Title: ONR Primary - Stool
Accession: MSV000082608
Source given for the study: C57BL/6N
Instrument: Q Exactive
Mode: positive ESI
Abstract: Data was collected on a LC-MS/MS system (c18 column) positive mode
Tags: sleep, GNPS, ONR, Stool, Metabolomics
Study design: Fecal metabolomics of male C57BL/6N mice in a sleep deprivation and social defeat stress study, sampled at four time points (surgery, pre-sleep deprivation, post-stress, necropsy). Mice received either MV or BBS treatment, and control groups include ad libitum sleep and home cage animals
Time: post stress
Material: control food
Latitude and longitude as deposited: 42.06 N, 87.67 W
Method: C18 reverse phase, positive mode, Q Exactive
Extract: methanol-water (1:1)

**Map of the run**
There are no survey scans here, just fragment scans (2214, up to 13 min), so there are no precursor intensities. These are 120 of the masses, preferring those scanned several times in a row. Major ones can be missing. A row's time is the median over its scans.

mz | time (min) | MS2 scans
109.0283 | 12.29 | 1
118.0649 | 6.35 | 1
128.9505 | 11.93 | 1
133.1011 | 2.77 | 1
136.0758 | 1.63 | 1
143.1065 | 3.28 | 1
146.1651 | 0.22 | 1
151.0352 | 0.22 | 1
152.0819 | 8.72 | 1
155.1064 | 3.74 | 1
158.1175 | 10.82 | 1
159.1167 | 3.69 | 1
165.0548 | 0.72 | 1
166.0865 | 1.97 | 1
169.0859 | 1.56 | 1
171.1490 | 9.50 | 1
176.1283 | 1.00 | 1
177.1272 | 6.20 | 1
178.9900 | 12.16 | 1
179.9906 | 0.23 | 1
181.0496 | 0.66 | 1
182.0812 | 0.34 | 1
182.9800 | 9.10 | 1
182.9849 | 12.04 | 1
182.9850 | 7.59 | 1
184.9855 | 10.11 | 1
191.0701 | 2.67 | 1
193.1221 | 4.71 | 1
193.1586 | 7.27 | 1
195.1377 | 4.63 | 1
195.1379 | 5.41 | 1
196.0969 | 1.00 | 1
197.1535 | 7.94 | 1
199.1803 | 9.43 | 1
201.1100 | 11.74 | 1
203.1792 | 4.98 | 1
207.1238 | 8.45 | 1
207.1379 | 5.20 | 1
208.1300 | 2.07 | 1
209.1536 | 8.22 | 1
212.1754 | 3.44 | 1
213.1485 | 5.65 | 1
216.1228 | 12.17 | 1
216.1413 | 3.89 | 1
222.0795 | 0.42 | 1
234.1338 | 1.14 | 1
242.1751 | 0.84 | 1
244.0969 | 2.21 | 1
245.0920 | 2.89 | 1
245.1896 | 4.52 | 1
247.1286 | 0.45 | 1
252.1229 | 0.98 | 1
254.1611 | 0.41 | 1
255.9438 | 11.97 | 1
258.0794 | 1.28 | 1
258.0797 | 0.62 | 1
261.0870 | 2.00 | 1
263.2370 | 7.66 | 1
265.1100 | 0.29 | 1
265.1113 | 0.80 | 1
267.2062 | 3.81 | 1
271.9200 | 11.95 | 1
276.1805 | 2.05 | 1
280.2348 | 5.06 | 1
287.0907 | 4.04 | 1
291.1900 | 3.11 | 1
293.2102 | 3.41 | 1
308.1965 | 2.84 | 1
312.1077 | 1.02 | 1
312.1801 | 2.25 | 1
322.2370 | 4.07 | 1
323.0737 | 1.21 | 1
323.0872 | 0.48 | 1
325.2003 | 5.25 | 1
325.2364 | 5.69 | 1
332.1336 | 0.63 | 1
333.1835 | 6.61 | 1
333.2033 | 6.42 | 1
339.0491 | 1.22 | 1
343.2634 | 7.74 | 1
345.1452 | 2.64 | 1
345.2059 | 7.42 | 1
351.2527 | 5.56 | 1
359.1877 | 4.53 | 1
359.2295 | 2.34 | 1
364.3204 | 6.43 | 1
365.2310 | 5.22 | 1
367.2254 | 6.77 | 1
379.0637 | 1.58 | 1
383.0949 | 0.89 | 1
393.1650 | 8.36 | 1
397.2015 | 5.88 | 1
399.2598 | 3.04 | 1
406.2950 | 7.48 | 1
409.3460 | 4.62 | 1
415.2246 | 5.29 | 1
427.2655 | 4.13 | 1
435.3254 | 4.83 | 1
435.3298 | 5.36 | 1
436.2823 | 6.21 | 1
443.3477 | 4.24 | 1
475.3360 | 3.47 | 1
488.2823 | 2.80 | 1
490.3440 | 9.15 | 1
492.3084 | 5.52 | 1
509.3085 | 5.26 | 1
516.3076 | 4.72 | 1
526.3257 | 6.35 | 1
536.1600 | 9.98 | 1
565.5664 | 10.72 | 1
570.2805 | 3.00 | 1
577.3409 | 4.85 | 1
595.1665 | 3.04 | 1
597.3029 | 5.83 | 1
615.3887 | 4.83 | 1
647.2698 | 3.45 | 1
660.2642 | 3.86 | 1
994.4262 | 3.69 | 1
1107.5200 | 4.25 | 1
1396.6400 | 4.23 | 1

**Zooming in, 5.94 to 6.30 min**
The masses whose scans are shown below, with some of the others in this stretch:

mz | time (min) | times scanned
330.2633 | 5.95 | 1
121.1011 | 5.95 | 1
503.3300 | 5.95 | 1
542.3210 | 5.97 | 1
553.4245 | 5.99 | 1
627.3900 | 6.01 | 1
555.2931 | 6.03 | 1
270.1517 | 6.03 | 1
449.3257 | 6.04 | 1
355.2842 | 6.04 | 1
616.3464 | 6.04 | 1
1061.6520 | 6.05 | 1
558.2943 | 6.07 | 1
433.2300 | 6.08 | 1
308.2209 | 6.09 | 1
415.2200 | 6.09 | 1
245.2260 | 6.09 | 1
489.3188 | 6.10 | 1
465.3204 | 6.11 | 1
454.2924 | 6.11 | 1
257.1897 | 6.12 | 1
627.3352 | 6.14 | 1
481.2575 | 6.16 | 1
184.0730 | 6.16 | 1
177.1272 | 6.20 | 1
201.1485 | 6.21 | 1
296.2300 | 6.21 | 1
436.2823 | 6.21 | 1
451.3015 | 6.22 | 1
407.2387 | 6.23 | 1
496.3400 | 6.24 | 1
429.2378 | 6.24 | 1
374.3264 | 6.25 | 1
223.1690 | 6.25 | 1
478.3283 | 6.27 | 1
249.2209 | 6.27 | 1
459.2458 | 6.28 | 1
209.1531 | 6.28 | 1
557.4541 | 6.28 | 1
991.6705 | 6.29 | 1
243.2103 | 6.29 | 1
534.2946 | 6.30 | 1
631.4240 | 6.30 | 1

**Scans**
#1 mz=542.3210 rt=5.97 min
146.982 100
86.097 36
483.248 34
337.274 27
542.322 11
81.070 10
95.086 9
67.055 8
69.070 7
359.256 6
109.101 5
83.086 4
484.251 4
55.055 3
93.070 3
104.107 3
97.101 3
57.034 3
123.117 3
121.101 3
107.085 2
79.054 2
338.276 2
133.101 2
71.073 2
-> The ion is C26H50NNaO7P+.
Peaks: m/z 542.322 precursor | m/z 483.248 C23H41NaO7P+ loss of C3H9N | m/z 359.256 C21H36NaO3+ | m/z 337.274 C21H37O3+ | m/z 146.982 C2H5NaO4P+ | m/z 109.101 C8H13+ | m/z 95.086 C7H11+ | m/z 86.097 C5H12N+ | m/z 83.086 C6H11+ | m/z 81.070 C6H9+ | m/z 69.070 C5H9+ | m/z 67.055 C5H7+

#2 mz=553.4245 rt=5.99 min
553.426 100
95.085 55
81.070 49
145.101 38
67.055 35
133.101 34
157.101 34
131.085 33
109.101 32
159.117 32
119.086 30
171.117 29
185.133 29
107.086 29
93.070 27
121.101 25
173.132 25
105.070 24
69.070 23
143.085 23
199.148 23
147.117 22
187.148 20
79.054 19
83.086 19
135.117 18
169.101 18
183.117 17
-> Ion formula probably C36H57O4+.
Peaks: m/z 553.426 precursor | m/z 199.148 C15H19+ | m/z 187.148 C14H19+ | m/z 185.133 C14H17+ | m/z 183.117 C14H15+ | m/z 173.132 C13H17+ | m/z 171.117 C13H15+ | m/z 169.101 C13H13+ | m/z 159.117 C12H15+ | m/z 157.101 C12H13+ | m/z 147.117 C11H15+ | m/z 145.101 C11H13+ | m/z 143.085 C11H11+ | m/z 135.117 C10H15+ | m/z 133.101 C10H13+ | m/z 131.085 C10H11+ | m/z 121.101 C9H13+ | m/z 119.086 C9H11+ | m/z 109.101 C8H13+ | m/z 107.086 C8H11+ | m/z 105.070 C8H9+ | m/z 95.085 C7H11+ | m/z 93.070 C7H9+ | m/z 83.086 C6H11+ | m/z 81.070 C6H9+ | m/z 79.054 C6H7+ | m/z 69.070 C5H9+ | m/z 67.055 C5H7+

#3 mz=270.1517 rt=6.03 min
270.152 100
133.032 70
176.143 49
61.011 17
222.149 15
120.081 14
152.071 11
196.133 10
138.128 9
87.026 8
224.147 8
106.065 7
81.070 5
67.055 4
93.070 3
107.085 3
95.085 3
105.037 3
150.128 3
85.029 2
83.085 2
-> Ion C14H24NO2S+, likely [M+H]+ of C14H23NO2S; structure open.
Peaks: m/z 270.152 precursor | m/z 224.147 C13H22NS+ loss of CH2O2 | m/z 222.149 C13H20NO2+ loss of CH4S | m/z 196.133 C11H18NO2+ loss of C3H6S | m/z 176.143 C12H18N+ loss of C2H6O2S | m/z 152.071 C8H10NO2+ | m/z 138.128 C9H16N+ | m/z 133.032 C5H9O2S+ | m/z 120.081 C8H10N+ | m/z 107.085 C8H11+ | m/z 106.065 C7H8N+ | m/z 93.070 C7H9+ | m/z 87.026 C4H7S+ | m/z 81.070 C6H9+ | m/z 67.055 C5H7+ | m/z 61.011 C2H5S+

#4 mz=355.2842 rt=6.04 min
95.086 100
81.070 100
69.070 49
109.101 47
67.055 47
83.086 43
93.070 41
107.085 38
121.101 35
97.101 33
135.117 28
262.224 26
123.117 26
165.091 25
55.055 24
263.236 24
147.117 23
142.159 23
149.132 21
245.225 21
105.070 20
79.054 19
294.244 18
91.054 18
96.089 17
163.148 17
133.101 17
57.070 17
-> Ion C21H39O4+, likely [M+H]+ of C21H38O4; structure open.
Peaks: m/z 263.236 C18H31O+ loss of C3H8O3 | m/z 165.091 C10H13O2+ | m/z 163.148 C12H19+ | m/z 149.132 C11H17+ | m/z 147.117 C11H15+ | m/z 135.117 C10H15+ | m/z 133.101 C10H13+ | m/z 123.117 C9H15+ | m/z 121.101 C9H13+ | m/z 109.101 C8H13+ | m/z 107.085 C8H11+ | m/z 105.070 C8H9+ | m/z 97.101 C7H13+ | m/z 95.086 C7H11+ | m/z 93.070 C7H9+ | m/z 91.054 C7H7+ | m/z 83.086 C6H11+ | m/z 81.070 C6H9+ | m/z 79.054 C6H7+ | m/z 69.070 C5H9+ | m/z 67.055 C5H7+ | m/z 57.070 C4H9+ | m/z 55.055 C4H7+

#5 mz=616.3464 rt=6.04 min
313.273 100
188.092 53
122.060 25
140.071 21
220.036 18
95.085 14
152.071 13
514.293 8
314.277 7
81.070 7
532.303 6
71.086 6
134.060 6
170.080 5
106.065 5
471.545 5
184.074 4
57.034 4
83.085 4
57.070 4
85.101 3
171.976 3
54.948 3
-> Ion C27H55NO12P+, likely [M+H]+ of C27H54NO12P; structure open. Class: Glycerophospholipids.
Chance of each structure for C27H54NO12P [M+H]+: CCCCCCCCCCCCCCCC(=O)OCC(O)COP(=O)(O)OCCNCC1(O)OCC(O)C(O)C1O (0.24) | CCCCCCCCCCCCCCCC(=O)OC(CO)COP(=O)(O)OCCNCC1(O)OCC(O)C(O)C1O (0.09) | something else (0.67)
Peaks: m/z 532.303 C26H47NO8P+ | m/z 514.293 C26H45NO7P+ | m/z 313.273 C19H37O3+ | m/z 220.036 C7H11NO5P+ | m/z 188.092 C8H14NO4+ | m/z 184.074 C5H15NO4P+ | m/z 170.080 C8H12NO3+ | m/z 152.071 C8H10NO2+ | m/z 140.071 C7H10NO2+ | m/z 134.060 C8H8NO+ | m/z 122.060 C7H8NO+ | m/z 106.065 C7H8N+ | m/z 95.085 C7H11+ | m/z 81.070 C6H9+ | m/z 71.086 C5H11+

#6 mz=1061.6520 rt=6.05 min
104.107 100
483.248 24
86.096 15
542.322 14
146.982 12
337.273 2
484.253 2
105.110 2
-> The ion is C52H100N2NaO14P2+.
Peaks: m/z 146.982 C2H5NaO4P+ | m/z 104.107 C5H14NO+ | m/z 86.096 C5H12N+

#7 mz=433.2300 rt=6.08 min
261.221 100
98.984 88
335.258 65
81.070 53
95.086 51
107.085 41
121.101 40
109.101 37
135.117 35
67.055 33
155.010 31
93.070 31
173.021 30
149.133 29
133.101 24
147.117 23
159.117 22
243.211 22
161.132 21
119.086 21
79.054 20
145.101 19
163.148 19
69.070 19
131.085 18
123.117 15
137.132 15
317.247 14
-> Low-mass fragments fit 163.148 C12H19+, 161.132 C12H17+, 159.117 C12H15+, 149.133 C11H17+, 147.117 C11H15+, 145.101 C11H13+, 137.132 C10H17+, 135.117 C10H15+, 133.101 C10H13+, 131.085 C10H11+, 123.117 C9H15+, 121.101 C9H13+, 119.086 C9H11+, 109.101 C8H13+, 107.085 C8H11+, 95.086 C7H11+, 93.070 C7H9+, 81.070 C6H9+, 79.054 C6H7+, 69.070 C5H9+, 67.055 C5H7+. No formula scored well. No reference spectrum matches.

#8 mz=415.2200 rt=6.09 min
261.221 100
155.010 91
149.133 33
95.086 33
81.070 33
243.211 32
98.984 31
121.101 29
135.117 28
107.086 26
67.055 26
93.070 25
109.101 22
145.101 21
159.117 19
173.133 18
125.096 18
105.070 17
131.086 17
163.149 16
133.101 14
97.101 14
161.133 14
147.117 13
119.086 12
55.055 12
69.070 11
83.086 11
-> Low-mass fragments fit 173.133 C13H17+, 163.149 C12H19+, 161.133 C12H17+, 159.117 C12H15+, 149.133 C11H17+, 147.117 C11H15+, 145.101 C11H13+, 135.117 C10H15+, 133.101 C10H13+, 131.086 C10H11+, 125.096 C8H13O+, 121.101 C9H13+, 119.086 C9H11+, 109.101 C8H13+, 107.086 C8H11+, 105.070 C8H9+, 97.101 C7H13+, 95.086 C7H11+, 93.070 C7H9+, 83.086 C6H11+, 81.070 C6H9+, 69.070 C5H9+, 67.055 C5H7+, 55.055 C4H7+. Candidate ion formulas, none certain: C21H32N2NaO5+, score 0.12. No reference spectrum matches.

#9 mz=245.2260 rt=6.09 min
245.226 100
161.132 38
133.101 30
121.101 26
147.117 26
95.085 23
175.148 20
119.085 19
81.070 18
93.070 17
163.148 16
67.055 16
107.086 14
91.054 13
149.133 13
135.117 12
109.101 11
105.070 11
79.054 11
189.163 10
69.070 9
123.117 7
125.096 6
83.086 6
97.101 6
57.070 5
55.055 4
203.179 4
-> The ion is C18H29+.
Peaks: m/z 245.226 precursor | m/z 203.179 C15H23+ loss of C3H6 | m/z 189.163 C14H21+ loss of C4H8 | m/z 175.148 C13H19+ loss of C5H10 | m/z 163.148 C12H19+ loss of C6H10 | m/z 161.132 C12H17+ loss of C6H12 | m/z 149.133 C11H17+ loss of C7H12 | m/z 147.117 C11H15+ loss of C7H14 | m/z 135.117 C10H15+ | m/z 133.101 C10H13+ | m/z 123.117 C9H15+ | m/z 121.101 C9H13+ | m/z 119.085 C9H11+ | m/z 109.101 C8H13+ | m/z 107.086 C8H11+ | m/z 105.070 C8H9+ | m/z 97.101 C7H13+ | m/z 95.085 C7H11+ | m/z 93.070 C7H9+ | m/z 91.054 C7H7+ | m/z 83.086 C6H11+ | m/z 81.070 C6H9+ | m/z 79.054 C6H7+ | m/z 69.070 C5H9+ | m/z 67.055 C5H7+ | m/z 57.070 C4H9+ | m/z 55.055 C4H7+

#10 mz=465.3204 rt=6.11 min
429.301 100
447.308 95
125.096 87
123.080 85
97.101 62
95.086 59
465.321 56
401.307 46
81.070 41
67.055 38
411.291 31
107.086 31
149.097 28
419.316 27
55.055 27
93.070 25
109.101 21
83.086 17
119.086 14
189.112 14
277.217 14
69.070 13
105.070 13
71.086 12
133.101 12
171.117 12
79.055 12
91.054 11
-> The ion is C27H45O6+.
Peaks: m/z 465.321 precursor | m/z 429.301 C27H41O4+ loss of 2 H2O | m/z 419.316 C26H43O4+ loss of CH2O2 | m/z 411.291 C27H39O3+ loss of 3 H2O | m/z 277.217 C18H29O2+ | m/z 189.112 C9H17O4+ | m/z 171.117 C13H15+ | m/z 149.097 C10H13O+ | m/z 133.101 C10H13+ | m/z 125.096 C8H13O+ | m/z 123.080 C8H11O+ | m/z 119.086 C9H11+ | m/z 109.101 C8H13+ | m/z 107.086 C8H11+ | m/z 105.070 C8H9+ | m/z 97.101 C7H13+ | m/z 95.086 C7H11+ | m/z 93.070 C7H9+ | m/z 91.054 C7H7+ | m/z 83.086 C6H11+ | m/z 81.070 C6H9+ | m/z 79.055 C6H7+ | m/z 71.086 C5H11+ | m/z 69.070 C5H9+ | m/z 67.055 C5H7+ | m/z 55.055 C4H7+

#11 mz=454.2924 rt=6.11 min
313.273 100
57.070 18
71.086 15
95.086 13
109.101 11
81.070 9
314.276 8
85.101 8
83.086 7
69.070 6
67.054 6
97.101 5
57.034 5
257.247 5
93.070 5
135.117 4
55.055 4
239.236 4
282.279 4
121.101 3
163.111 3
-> lysophosphatidylethanolamine; LPE 16:0; C21H44NO7P; [M+H]+.
Peaks: m/z 313.273 C19H37O3+ | m/z 257.247 C16H33O2+ | m/z 135.117 C10H15+ | m/z 109.101 C8H13+ | m/z 97.101 C7H13+ | m/z 95.086 C7H11+ | m/z 93.070 C7H9+ | m/z 85.101 C6H13+ | m/z 83.086 C6H11+ | m/z 81.070 C6H9+ | m/z 71.086 C5H11+ | m/z 69.070 C5H9+ | m/z 67.054 C5H7+ | m/z 57.070 C4H9+ | m/z 57.034 C3H5O+ | m/z 55.055 C4H7+

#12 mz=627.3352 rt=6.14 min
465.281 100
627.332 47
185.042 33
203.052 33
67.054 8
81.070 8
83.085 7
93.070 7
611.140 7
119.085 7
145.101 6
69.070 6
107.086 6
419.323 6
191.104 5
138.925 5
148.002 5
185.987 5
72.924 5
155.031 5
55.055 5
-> Ion C30H52NaO12+, likely [M+Na]+ of C30H52O12; structure open.
Chance of each structure for C30H52O12 [M+Na]+: CCCCCC=CCC=CCCCCCCCC(=O)OCC1OC(OC2(CO)OC(CO)C(O)C2O)C(O)C(O)C1O (0.26) | CCCCCC=CCC=CCCCCCCCC(=O)OCC1(OC2OC(CO)C(O)C(O)C2O)OC(CO)C(O)C1O (0.18) | CCCCCC=CCC=CCCCCCCCC(=O)OCC1OC(CO)(OC2OC(CO)C(O)C(O)C2O)C(O)C1O (0.08) | something else (0.48)
Peaks: m/z 627.332 precursor | m/z 465.281 C24H42NaO7+ | m/z 203.052 C6H12NaO6+ | m/z 191.104 C10H16NaO2+ | m/z 185.042 C6H10NaO5+ | m/z 155.031 C5H8NaO4+ | m/z 145.101 C11H13+ | m/z 119.085 C9H11+ | m/z 107.086 C8H11+ | m/z 93.070 C7H9+ | m/z 83.085 C6H11+ | m/z 81.070 C6H9+ | m/z 69.070 C5H9+ | m/z 67.054 C5H7+ | m/z 55.055 C4H7+

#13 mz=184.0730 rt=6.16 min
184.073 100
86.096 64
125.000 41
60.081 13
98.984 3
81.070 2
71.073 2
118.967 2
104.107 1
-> The ion is C5H15NO4P+.
Peaks: m/z 184.073 precursor | m/z 125.000 C2H6O4P+ loss of C3H9N | m/z 86.096 C5H12N+ loss of H3PO4 | m/z 60.081 C3H10N+

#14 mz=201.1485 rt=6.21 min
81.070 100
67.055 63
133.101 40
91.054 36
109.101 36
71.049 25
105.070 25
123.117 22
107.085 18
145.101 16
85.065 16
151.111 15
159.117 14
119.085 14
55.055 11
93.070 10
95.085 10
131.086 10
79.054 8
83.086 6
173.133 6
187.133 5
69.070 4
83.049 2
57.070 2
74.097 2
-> Ion C11H21O3+, likely [M+H]+ of C11H20O3; structure open.
Peaks: m/z 187.133 C10H19O3+ loss of CH2 | m/z 151.111 C10H15O+ | m/z 133.101 C10H13+ | m/z 131.086 C10H11+ | m/z 123.117 C9H15+ loss of C2H6O3 | m/z 119.085 C9H11+ | m/z 109.101 C8H13+ loss of C3H8O3 | m/z 107.085 C8H11+ | m/z 105.070 C8H9+ | m/z 95.085 C7H11+ | m/z 93.070 C7H9+ | m/z 91.054 C7H7+ | m/z 85.065 C5H9O+ | m/z 83.086 C6H11+ | m/z 81.070 C6H9+ | m/z 79.054 C6H7+ | m/z 71.049 C4H7O+ | m/z 69.070 C5H9+ | m/z 67.055 C5H7+ | m/z 55.055 C4H7+

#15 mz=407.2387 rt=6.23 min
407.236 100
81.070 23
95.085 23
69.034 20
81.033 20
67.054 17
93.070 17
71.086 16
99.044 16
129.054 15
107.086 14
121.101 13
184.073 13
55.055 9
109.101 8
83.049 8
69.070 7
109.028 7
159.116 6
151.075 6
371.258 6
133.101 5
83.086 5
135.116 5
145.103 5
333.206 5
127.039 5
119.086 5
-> Candidate ion formulas, none certain: C18H35N2O8+, score 0.54. Under C18H35N2O8+: assigned product ions: 159.116 C12H15+, 151.075 C9H11O2+, 135.116 C10H15+, 133.101 C10H13+, 129.054 C6H9O3+, 127.039 C6H7O3+, 121.101 C9H13+, 119.086 C9H11+, 109.101 C8H13+, 109.028 C6H5O2+, 107.086 C8H11+, 99.044 C5H7O2+, 95.085 C7H11+, 93.070 C7H9+, 83.086 C6H11+, 83.049 C5H7O+, 81.070 C6H9+, 81.033 C5H5O+, 71.086 C5H11+, 69.070 C5H9+, 69.034 C4H5O+, 67.054 C5H7+, 55.055 C4H7+. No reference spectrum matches. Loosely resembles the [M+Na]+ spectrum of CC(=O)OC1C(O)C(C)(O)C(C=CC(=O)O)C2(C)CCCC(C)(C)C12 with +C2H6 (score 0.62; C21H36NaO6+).

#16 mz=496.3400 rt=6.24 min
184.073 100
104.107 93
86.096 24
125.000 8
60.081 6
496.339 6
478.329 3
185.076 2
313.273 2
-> Fragments are those of a lysophosphatidylcholine. Mass fits LPC 16:0, C24H50NO7P, as [M+H]+. The spectrum gives chain length, not branching or attachment site.
Peaks: m/z 496.339 precursor | m/z 184.073 C5H15NO4P+ | m/z 125.000 C2H6O4P+ | m/z 104.107 C5H14NO+ | m/z 86.096 C5H12N+ | m/z 60.081 C3H10N+

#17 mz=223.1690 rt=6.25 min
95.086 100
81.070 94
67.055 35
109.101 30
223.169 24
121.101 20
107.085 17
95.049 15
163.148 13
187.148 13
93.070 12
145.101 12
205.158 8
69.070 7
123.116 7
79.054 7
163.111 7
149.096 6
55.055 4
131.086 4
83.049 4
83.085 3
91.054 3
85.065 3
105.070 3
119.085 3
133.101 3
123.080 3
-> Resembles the [M+H-H2O]+ spectrum of FA 17:2;O (m/z 265.2162); the precursor differs by -C3H6. That gives C14H23O2+. The link is tentative.
Peaks: m/z 223.169 precursor | m/z 187.148 C14H19+ loss of 2 H2O | m/z 163.148 C12H19+ loss of C2H4O2 | m/z 163.111 C11H15O+ loss of C3H8O | m/z 149.096 C10H13O+ loss of C4H10O | m/z 145.101 C11H13+ | m/z 133.101 C10H13+ loss of C4H10O2 | m/z 123.116 C9H15+ | m/z 123.080 C8H11O+ | m/z 121.101 C9H13+ | m/z 119.085 C9H11+ | m/z 109.101 C8H13+ | m/z 107.085 C8H11+ | m/z 105.070 C8H9+ | m/z 95.086 C7H11+ | m/z 93.070 C7H9+ | m/z 91.054 C7H7+ | m/z 85.065 C5H9O+ | m/z 83.085 C6H11+ | m/z 83.049 C5H7O+ | m/z 81.070 C6H9+ | m/z 79.054 C6H7+ | m/z 69.070 C5H9+ | m/z 67.055 C5H7+ | m/z 55.055 C4H7+

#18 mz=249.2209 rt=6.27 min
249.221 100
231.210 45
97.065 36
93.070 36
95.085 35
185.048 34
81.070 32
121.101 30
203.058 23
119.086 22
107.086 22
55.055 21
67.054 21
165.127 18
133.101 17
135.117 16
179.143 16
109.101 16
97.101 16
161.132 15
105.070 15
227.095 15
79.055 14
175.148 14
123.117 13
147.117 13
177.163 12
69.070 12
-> The ion is C17H29O+.
Peaks: m/z 249.221 precursor | m/z 231.210 C17H27+ loss of H2O | m/z 179.143 C12H19O+ loss of C5H10 | m/z 177.163 C13H21+ loss of C4H8O | m/z 175.148 C13H19+ loss of C4H10O | m/z 165.127 C11H17O+ loss of C6H12 | m/z 161.132 C12H17+ loss of C5H12O | m/z 147.117 C11H15+ | m/z 135.117 C10H15+ | m/z 133.101 C10H13+ | m/z 123.117 C9H15+ | m/z 121.101 C9H13+ | m/z 119.086 C9H11+ | m/z 109.101 C8H13+ | m/z 107.086 C8H11+ | m/z 105.070 C8H9+ | m/z 97.101 C7H13+ | m/z 97.065 C6H9O+ | m/z 95.085 C7H11+ | m/z 93.070 C7H9+ | m/z 81.070 C6H9+ | m/z 79.055 C6H7+ | m/z 69.070 C5H9+ | m/z 67.054 C5H7+ | m/z 55.055 C4H7+

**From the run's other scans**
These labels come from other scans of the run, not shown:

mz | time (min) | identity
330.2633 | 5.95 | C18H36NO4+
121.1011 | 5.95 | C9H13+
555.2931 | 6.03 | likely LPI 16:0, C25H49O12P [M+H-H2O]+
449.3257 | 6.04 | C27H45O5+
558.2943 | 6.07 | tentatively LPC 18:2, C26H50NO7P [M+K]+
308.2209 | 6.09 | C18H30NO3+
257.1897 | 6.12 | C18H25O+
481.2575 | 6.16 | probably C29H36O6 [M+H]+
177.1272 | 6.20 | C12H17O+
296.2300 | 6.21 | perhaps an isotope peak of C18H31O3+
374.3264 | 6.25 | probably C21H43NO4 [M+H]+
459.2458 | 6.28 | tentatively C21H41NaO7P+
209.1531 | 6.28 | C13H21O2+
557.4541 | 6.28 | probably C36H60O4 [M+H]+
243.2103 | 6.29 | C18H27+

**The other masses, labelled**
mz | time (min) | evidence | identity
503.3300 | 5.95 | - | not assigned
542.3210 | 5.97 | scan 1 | C26H50NNaO7P+
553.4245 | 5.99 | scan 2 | tentatively C36H57O4+
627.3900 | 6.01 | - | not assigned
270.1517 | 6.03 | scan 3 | probably C14H23NO2S [M+H]+
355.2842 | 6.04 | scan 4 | probably C21H38O4 [M+H]+
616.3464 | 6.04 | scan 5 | probably C27H54NO12P [M+H]+
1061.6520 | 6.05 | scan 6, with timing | probably [2M+Na]+ of the molecule that gives 558.2943 (tentatively LPC 18:2)
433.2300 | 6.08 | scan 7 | not assigned
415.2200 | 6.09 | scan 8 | not assigned
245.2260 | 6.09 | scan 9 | C18H29+
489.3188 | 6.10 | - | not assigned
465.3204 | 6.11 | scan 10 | C27H45O6+
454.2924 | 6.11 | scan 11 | LPE 16:0, C21H44NO7P [M+H]+
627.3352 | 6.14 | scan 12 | probably C30H52O12 [M+Na]+
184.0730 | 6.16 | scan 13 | C5H15NO4P+
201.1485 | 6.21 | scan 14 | probably C11H20O3 [M+H]+
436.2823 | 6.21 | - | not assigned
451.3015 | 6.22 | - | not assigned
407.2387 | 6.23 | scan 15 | not assigned
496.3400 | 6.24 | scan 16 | LPC 16:0, C24H50NO7P [M+H]+
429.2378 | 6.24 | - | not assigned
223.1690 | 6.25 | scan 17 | C14H23O2+
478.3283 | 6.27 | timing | probably [M+H-H2O]+ of the molecule that gives 496.3400 (LPC 16:0)
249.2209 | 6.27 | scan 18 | C17H29O+
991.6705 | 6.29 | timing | probably [2M+H]+ of the molecule that gives 496.3400 (LPC 16:0)
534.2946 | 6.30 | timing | probably [M+K]+ of the molecule that gives 496.3400 (LPC 16:0)
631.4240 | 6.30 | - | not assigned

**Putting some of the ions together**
- At 6.07 min, 2 masses probably come from one molecule, tentatively LPC 18:2 (C26H50NO7P): 558.2943 [M+K]+ and 1061.6520 [2M+Na]+.
- At 6.24 min, 4 masses probably come from one molecule, LPC 16:0 (C24H50NO7P): 496.3400 [M+H]+, 534.2946 [M+K]+, 478.3283 [M+H-H2O]+ and 991.6705 [2M+H]+.